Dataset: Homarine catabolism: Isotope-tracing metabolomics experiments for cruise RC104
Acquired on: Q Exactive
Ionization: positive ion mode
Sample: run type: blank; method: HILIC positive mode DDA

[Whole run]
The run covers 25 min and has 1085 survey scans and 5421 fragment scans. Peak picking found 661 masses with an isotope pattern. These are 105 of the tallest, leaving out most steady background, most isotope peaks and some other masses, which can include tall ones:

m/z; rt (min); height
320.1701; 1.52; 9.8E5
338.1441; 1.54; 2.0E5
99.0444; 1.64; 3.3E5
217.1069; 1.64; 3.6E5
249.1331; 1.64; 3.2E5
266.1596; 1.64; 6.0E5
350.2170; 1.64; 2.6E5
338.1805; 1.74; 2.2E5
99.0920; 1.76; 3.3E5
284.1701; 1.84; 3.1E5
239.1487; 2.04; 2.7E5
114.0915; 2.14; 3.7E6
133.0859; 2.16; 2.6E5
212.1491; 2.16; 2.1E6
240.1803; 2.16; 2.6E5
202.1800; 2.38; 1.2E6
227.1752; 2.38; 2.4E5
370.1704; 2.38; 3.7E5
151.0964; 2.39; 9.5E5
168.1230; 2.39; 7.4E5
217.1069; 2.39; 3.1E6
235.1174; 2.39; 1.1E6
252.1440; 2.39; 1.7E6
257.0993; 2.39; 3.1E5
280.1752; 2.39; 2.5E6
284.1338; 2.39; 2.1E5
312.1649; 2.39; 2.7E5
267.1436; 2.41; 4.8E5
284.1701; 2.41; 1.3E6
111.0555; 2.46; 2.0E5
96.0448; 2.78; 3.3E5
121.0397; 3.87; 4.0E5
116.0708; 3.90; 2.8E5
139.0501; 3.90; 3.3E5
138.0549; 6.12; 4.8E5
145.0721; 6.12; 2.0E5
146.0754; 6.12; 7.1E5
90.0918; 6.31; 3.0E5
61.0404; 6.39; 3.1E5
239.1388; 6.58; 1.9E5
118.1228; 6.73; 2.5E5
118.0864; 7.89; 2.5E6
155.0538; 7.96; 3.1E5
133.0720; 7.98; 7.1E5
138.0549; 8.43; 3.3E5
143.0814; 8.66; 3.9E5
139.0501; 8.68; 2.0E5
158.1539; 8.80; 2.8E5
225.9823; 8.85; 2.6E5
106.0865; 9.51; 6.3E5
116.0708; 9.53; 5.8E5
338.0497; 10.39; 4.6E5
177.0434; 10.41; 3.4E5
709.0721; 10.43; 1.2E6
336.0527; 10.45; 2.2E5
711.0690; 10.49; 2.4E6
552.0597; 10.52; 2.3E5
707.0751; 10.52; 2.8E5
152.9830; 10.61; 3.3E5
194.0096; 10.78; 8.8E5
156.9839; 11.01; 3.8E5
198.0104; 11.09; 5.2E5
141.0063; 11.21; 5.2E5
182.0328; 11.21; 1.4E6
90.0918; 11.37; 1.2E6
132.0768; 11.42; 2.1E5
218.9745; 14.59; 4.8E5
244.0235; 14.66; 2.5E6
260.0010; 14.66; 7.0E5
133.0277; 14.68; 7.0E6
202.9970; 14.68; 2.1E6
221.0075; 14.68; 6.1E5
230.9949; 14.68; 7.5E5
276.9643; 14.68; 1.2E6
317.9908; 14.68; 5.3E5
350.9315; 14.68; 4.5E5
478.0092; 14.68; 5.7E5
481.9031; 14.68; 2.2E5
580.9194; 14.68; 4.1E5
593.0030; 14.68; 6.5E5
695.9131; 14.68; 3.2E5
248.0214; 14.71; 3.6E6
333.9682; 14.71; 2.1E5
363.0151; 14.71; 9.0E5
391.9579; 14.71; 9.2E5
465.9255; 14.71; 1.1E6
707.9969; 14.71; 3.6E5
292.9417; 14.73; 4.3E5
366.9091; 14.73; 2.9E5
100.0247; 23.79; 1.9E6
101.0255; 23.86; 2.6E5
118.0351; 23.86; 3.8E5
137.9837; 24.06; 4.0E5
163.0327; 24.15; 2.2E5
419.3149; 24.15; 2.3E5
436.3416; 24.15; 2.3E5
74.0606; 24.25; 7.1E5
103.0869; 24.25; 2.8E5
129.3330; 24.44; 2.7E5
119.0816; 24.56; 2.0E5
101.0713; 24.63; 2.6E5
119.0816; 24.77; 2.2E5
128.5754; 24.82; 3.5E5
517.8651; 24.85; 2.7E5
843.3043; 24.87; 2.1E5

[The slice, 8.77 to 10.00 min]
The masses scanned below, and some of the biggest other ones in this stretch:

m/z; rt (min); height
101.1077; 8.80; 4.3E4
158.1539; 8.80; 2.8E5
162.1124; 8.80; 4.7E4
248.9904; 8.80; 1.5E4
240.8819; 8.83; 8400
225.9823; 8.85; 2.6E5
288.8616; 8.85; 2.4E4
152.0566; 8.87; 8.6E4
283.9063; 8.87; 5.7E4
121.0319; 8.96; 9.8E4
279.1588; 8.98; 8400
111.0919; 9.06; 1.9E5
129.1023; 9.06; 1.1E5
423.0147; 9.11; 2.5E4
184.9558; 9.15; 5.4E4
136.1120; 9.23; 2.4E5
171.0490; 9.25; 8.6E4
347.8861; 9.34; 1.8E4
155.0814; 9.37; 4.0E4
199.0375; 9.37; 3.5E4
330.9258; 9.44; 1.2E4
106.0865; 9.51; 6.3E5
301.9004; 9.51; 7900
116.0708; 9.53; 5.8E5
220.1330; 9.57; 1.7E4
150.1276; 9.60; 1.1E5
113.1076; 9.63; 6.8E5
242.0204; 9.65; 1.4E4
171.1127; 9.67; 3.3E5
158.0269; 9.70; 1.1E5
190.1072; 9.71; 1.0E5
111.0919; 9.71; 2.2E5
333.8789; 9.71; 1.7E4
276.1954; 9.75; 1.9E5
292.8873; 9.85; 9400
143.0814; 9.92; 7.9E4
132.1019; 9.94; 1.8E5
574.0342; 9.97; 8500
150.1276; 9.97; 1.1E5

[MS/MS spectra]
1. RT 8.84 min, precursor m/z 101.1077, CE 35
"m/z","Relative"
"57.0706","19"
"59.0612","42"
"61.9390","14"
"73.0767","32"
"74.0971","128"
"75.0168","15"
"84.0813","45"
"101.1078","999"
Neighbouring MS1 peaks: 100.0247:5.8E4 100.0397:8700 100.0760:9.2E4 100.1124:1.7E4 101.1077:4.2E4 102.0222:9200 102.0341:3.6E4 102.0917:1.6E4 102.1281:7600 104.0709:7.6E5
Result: Assigned ions: 84.0813 C5H10N+, 74.0971 C4H12N+, 59.0612 C2H7N2+. Ion C5H13N2+, likely [M+H]+ of C5H12N2; structure open. Confidence 0.96.

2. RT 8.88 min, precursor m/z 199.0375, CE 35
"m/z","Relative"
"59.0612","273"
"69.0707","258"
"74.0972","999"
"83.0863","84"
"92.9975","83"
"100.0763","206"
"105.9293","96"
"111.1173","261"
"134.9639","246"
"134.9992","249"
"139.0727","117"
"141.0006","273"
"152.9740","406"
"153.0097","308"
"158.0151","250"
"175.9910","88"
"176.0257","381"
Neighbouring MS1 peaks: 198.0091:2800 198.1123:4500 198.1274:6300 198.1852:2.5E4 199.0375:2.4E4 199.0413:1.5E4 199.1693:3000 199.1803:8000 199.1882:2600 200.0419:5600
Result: Unassigned. The spectrum may be mixed.

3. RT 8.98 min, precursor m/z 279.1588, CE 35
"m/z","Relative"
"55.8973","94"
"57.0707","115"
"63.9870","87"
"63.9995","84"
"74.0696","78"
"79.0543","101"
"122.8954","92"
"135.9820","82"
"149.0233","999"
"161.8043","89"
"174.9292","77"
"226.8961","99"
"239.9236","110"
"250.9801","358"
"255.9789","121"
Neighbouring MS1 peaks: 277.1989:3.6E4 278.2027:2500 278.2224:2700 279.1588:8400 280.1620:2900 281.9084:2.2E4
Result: Fragment formulas: 149.0233 C8H5O3+, 79.0543 C6H7+, 57.0707 C4H9+. Composition C16H23O4+; not identified further. Confidence 0.97.

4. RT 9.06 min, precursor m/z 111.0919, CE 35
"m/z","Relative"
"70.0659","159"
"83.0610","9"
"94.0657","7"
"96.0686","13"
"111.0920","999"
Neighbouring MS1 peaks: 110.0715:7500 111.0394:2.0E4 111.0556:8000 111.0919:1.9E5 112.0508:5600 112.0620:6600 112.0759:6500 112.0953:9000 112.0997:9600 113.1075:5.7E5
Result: Composition C6H11N2+; not identified further. Confidence 0.99.

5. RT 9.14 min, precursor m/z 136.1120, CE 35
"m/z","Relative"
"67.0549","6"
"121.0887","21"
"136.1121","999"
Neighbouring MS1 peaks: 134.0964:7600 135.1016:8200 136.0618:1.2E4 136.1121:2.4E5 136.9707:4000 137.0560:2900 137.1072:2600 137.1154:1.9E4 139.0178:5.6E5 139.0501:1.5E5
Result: Composition C9H14N+; not identified further. Confidence 1.00.

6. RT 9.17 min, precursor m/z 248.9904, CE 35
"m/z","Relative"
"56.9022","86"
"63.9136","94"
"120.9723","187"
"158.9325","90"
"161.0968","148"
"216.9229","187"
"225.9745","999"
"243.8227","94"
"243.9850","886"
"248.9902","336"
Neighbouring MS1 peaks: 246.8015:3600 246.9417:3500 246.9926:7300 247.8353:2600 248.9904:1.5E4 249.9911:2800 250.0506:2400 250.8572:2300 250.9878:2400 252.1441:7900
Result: Likely inorganic or metal-containing ion. Confidence 0.80.

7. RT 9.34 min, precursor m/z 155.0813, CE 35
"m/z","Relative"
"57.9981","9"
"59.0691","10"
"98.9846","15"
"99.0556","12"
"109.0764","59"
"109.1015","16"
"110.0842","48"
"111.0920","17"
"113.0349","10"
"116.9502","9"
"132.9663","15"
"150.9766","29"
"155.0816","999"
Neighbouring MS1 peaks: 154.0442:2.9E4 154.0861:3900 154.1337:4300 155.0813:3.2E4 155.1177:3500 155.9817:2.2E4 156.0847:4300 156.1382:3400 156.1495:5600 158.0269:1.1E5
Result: Assigned ions: 113.0349 C4H5N2O2+, 111.0920 C6H11N2+, 109.0764 C6H9N2+, 99.0556 C4H7N2O+. Composition C7H11N2O2+; not identified further. Confidence 0.95.

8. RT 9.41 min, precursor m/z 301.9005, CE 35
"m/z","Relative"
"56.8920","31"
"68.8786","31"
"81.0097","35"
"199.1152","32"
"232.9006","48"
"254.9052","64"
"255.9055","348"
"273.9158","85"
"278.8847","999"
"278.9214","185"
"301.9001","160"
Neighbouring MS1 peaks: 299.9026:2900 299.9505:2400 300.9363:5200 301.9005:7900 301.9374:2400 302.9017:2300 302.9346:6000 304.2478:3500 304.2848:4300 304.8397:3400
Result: Likely inorganic or metal-containing ion. Confidence 0.65.

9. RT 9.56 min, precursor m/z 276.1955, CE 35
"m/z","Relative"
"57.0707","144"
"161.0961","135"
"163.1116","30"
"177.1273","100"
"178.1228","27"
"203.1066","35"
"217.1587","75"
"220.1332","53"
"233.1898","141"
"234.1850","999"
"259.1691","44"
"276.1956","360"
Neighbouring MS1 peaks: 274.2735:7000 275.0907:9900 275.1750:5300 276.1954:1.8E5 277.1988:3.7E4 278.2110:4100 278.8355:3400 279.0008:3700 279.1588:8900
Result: Assigned product ions: 234.1850 C15H24NO+, 57.0707 C4H9+. Composition C17H26NO2+; not identified further. Confidence 0.93.
Candidates for C17H25NO2 [M+H]+, with the chance of each: CC(C)(C)c1cc(C2CC(=O)N2)cc(C(C)(C)C)c1O (in silico), p=0.10 | 3-(3,5-ditert-butyl-2-hydroxyphenyl)prop-2-enamide, CC(C)(C)c1cc(C=CC(N)=O)c(O)c(C(C)(C)C)c1, p=0.03 | not listed, p=0.87

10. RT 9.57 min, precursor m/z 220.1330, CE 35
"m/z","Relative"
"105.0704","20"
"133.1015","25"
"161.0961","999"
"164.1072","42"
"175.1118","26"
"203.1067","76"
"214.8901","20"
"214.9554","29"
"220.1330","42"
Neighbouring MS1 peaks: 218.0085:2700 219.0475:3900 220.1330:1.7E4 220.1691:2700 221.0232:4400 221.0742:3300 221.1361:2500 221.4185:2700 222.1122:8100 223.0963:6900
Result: Fragments: 203.1067 C13H15O2+, 161.0961 C11H13O+. Composition C13H18NO2+; not identified further. Confidence 0.98.

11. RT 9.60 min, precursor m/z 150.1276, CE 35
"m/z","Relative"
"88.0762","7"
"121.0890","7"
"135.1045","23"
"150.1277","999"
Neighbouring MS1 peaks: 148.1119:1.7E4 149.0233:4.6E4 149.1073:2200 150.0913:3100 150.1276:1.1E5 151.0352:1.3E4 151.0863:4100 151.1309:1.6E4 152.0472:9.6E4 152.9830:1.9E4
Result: Composition C10H16N+; not identified further. Confidence 1.00.

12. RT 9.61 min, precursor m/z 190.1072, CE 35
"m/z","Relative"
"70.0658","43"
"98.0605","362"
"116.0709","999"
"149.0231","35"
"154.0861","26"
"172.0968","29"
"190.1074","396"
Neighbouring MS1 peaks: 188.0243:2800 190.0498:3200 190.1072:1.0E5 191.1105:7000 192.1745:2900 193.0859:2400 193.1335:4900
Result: Fragment formulas: 116.0709 C5H10NO2+, 98.0605 C5H8NO+, 70.0658 C4H8N+. Composition C8H16NO4+; not identified further. Confidence 1.00.

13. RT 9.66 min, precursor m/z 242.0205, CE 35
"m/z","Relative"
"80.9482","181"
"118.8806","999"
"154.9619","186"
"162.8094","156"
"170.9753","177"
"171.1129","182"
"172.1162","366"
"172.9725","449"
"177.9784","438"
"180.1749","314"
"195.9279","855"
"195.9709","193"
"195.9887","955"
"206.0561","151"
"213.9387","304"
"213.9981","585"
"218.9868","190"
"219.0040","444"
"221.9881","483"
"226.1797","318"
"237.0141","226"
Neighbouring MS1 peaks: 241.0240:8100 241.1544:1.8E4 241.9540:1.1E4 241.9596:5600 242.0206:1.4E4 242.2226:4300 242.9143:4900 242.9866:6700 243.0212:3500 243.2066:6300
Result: Likely inorganic or metal-containing ion. Confidence 0.80. The spectrum may be mixed.

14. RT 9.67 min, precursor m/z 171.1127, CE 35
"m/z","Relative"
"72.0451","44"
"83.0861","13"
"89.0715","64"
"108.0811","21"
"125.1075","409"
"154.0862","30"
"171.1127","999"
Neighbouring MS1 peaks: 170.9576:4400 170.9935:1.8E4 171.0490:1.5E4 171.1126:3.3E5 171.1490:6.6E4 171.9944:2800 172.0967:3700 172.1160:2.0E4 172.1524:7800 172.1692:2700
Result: Fragment formulas: 125.1075 C7H13N2+, 89.0715 C3H9N2O+, 72.0451 C3H6NO+. Composition C8H15N2O2+; not identified further. Confidence 1.00.

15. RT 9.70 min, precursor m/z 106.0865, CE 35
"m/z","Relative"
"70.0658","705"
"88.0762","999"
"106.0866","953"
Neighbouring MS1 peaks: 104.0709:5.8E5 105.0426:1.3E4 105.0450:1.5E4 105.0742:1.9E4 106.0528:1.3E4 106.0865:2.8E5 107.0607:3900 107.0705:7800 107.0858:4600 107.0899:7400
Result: Diethanolamine, OCCNCCO; C4H11NO2, [M+H]+. No standard was run. Confidence 0.95.
Candidates for C4H11NO2 [M+H]+, with the chance of each: Diethanolamine, OCCNCCO, p=0.95 | not listed, p=0.05

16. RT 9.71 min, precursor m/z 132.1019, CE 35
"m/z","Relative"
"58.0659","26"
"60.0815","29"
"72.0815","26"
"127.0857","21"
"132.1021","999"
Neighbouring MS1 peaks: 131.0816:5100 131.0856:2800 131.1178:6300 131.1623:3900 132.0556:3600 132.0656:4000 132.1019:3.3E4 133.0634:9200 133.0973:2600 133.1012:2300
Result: Assigned ions: 72.0815 C4H10N+, 60.0815 C3H10N+, 58.0659 C3H8N+. Ion C6H14NO2+, likely [M+H]+ of C6H13NO2; structure open. Confidence 0.90.

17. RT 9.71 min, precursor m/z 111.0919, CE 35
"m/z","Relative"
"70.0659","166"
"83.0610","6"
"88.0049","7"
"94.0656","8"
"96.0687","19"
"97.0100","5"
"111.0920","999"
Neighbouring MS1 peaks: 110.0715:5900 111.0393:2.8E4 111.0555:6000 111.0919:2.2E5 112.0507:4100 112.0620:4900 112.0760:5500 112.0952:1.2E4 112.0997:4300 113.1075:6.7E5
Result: Assigned ions: 94.0656 C6H8N+, 70.0659 C4H8N+. Composition C6H11N2+; not identified further. Confidence 0.99.

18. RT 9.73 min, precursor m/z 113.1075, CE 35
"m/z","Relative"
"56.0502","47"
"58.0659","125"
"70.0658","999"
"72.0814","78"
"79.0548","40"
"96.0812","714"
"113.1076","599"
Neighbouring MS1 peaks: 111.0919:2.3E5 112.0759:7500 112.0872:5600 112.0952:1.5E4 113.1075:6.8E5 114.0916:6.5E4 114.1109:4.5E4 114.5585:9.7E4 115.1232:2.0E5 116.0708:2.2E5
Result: Fragments: 96.0812 C6H10N+, 72.0814 C4H10N+, 70.0658 C4H8N+, 58.0659 C3H8N+. Ion C6H13N2+, likely [M+H]+ of C6H12N2; structure open. Confidence 0.96.

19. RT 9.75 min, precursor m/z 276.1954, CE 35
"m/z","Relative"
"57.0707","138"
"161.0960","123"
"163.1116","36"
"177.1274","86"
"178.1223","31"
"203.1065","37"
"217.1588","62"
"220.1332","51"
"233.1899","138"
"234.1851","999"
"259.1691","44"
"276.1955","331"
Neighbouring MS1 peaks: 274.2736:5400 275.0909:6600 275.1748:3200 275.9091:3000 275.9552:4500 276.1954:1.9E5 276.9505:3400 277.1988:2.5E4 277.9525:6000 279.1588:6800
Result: Fragment formulas: 234.1851 C15H24NO+, 233.1899 C16H25O+, 57.0707 C4H9+. Composition C17H26NO2+; not identified further. Confidence 0.93.
Candidates for C17H25NO2 [M+H]+, with the chance of each: CC(C)(C)c1cc(C2CC(=O)N2)cc(C(C)(C)C)c1O (in silico), p=0.10 | 3-(3,5-ditert-butyl-2-hydroxyphenyl)prop-2-enamide, CC(C)(C)c1cc(C=CC(N)=O)c(O)c(C(C)(C)C)c1, p=0.03 | not listed, p=0.87

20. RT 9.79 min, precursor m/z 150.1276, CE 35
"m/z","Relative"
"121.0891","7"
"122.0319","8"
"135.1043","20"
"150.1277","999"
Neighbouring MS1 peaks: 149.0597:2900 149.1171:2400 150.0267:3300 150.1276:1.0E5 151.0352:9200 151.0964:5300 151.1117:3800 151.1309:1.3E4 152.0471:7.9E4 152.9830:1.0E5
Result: Composition C10H16N+; not identified further. Confidence 0.99.

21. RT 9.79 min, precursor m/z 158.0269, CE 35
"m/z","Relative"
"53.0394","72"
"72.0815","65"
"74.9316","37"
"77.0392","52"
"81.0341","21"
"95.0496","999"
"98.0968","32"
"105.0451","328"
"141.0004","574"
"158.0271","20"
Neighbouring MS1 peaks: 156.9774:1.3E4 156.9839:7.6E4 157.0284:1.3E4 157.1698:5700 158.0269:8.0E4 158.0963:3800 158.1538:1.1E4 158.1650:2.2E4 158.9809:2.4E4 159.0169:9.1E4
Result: Peaks explained: 141.0004 C6H5O2S+, 95.0496 C6H7O+, 53.0394 C4H5+. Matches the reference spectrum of Benzenesulfonamide. Formula C6H7NO2S, ion [M+H]+, structure N=S(=O)(O)c1ccccc1.

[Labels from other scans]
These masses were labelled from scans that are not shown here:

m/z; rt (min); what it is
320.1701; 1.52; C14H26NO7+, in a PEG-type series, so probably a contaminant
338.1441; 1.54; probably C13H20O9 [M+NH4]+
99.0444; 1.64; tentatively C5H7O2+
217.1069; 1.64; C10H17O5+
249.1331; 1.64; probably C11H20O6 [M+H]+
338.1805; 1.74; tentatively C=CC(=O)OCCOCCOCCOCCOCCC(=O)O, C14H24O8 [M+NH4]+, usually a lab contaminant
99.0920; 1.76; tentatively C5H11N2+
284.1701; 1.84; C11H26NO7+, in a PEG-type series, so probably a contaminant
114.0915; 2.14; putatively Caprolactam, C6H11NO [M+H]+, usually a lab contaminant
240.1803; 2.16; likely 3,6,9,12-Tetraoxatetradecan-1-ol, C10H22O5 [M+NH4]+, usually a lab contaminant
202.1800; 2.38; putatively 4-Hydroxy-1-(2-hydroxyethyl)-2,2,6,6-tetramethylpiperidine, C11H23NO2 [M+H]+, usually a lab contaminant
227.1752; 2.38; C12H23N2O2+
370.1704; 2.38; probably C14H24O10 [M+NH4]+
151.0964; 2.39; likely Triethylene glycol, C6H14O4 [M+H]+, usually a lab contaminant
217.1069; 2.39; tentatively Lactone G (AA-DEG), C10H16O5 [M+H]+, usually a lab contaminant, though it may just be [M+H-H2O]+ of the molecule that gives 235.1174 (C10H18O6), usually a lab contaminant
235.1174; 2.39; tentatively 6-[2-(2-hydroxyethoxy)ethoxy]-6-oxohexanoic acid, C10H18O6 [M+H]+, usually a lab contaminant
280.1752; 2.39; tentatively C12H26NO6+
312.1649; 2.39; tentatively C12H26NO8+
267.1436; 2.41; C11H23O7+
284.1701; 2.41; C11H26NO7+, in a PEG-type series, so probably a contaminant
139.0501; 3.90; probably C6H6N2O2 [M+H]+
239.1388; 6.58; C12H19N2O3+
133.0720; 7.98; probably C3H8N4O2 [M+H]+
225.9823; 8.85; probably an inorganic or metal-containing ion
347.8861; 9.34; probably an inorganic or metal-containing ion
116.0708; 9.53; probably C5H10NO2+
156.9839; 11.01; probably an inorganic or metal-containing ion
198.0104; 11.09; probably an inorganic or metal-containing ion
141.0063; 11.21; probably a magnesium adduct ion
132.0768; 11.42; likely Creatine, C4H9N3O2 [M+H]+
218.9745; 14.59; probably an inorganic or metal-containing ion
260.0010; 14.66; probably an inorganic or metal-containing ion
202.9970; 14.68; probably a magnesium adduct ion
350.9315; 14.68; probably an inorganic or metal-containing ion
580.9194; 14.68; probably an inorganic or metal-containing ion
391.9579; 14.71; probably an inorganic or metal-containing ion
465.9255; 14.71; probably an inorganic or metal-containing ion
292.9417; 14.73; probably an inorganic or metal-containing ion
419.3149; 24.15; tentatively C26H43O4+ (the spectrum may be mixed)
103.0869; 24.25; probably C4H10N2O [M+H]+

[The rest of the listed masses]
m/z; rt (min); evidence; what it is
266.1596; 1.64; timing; probably [M+NH4]+ of the molecule that gives 249.1331 (C11H20O6)
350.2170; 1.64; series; probably a PEG-type polymer or detergent, in a series with steps of C2H4O
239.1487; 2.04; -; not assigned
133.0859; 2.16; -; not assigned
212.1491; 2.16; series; probably a PEG-type polymer or detergent, in a series with steps of C2H4O
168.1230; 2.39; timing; probably [M+NH4]+ of the molecule that gives 151.0964 (likely Triethylene glycol), usually a lab contaminant
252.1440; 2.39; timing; probably [M+NH4]+ of the molecule that gives 235.1174 (C10H18O6), usually a lab contaminant
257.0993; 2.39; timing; probably [M+Na]+ of the molecule that gives 235.1174 (C10H18O6), usually a lab contaminant
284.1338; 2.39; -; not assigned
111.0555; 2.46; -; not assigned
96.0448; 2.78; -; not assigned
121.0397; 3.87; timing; probably [M+H-H2O]+ of the molecule that gives 139.0501 (C6H6N2O2)
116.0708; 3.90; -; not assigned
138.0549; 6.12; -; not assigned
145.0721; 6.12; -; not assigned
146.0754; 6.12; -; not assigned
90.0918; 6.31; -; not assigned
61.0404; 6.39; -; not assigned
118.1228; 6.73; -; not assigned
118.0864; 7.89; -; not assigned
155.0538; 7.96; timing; probably [M+Na]+ of the molecule that gives 133.0720 (C3H8N4O2)
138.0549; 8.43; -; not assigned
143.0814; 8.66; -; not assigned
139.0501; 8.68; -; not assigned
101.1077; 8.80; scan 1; probably C5H12N2 [M+H]+
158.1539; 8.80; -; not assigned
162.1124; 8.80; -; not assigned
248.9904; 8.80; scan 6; probably an inorganic or metal-containing ion
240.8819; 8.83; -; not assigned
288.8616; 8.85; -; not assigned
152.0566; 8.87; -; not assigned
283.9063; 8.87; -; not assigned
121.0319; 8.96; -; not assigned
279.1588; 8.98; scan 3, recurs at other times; C16H23O4+ (perhaps background, or a peak's tail)
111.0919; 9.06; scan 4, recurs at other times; C6H11N2+ (perhaps background, or a peak's tail)
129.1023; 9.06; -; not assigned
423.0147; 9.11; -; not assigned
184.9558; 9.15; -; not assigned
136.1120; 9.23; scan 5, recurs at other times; C9H14N+ (perhaps background, or a peak's tail)
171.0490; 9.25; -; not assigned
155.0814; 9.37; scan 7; C7H11N2O2+
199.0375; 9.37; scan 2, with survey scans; probably an isotope peak of 197.0396
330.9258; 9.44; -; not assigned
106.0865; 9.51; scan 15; Diethanolamine, C4H11NO2 [M+H]+, usually a lab contaminant
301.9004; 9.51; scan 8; probably an inorganic or metal-containing ion
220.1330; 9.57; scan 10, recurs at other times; C13H18NO2+ (perhaps background, or a peak's tail)
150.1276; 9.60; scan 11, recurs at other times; C10H16N+ (perhaps background, or a peak's tail)
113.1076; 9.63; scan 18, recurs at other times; probably C6H12N2 [M+H]+ (perhaps background, or a peak's tail)
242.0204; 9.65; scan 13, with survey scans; probably an isotope peak of 240.0226
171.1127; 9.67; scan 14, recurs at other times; C8H15N2O2+ (perhaps background, or a peak's tail)
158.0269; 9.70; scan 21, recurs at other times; putatively Benzenesulfonamide, C6H7NO2S [M+H]+ (perhaps background, or a peak's tail)
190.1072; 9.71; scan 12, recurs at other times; C8H16NO4+ (perhaps background, or a peak's tail)
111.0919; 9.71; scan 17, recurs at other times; C6H11N2+ (perhaps background, or a peak's tail)
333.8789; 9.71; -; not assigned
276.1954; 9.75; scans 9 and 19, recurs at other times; C17H26NO2+ (perhaps background, or a peak's tail)
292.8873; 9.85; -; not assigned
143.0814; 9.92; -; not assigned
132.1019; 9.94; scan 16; probably C6H13NO2 [M+H]+
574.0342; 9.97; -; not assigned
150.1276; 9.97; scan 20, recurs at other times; C10H16N+ (perhaps background, or a peak's tail)
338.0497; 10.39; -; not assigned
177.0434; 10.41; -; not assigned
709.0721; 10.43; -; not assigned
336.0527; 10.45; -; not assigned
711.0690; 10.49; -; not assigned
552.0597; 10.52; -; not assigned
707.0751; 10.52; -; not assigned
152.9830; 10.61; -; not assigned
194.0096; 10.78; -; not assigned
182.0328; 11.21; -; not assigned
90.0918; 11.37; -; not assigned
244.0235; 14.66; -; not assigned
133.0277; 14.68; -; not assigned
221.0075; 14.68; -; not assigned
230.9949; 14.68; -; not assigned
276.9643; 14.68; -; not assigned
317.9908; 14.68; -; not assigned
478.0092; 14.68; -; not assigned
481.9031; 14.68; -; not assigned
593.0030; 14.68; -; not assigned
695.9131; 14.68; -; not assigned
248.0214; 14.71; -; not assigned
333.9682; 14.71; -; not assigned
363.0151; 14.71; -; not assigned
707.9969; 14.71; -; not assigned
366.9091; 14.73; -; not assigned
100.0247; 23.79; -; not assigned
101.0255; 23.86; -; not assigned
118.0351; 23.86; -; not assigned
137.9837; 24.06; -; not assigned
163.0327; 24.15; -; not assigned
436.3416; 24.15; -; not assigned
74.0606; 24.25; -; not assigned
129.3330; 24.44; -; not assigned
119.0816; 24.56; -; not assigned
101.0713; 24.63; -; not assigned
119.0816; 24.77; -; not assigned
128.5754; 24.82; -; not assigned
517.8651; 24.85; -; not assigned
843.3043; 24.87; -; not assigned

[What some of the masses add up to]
- At 1.64 min, 2 masses probably come from one molecule, C11H20O6: 249.1331 [M+H]+ and 266.1596 [M+NH4]+.
- At 2.39 min, 2 masses probably come from one molecule, likely Triethylene glycol (C6H14O4), usually a lab contaminant: 151.0964 [M+H]+ and 168.1230 [M+NH4]+.
- At 2.39 min, 3 masses probably come from one molecule, tentatively 6-[2-(2-hydroxyethoxy)ethoxy]-6-oxohexanoic acid (C10H18O6), usually a lab contaminant: 235.1174 [M+H]+, 257.0993 [M+Na]+ and 252.1440 [M+NH4]+.
- At 3.90 min, 2 masses probably come from one molecule, C6H6N2O2: 139.0501 [M+H]+ and 121.0397 [M+H-H2O]+.
- At 7.98 min, 2 masses probably come from one molecule, C3H8N4O2: 133.0720 [M+H]+ and 155.0538 [M+Na]+.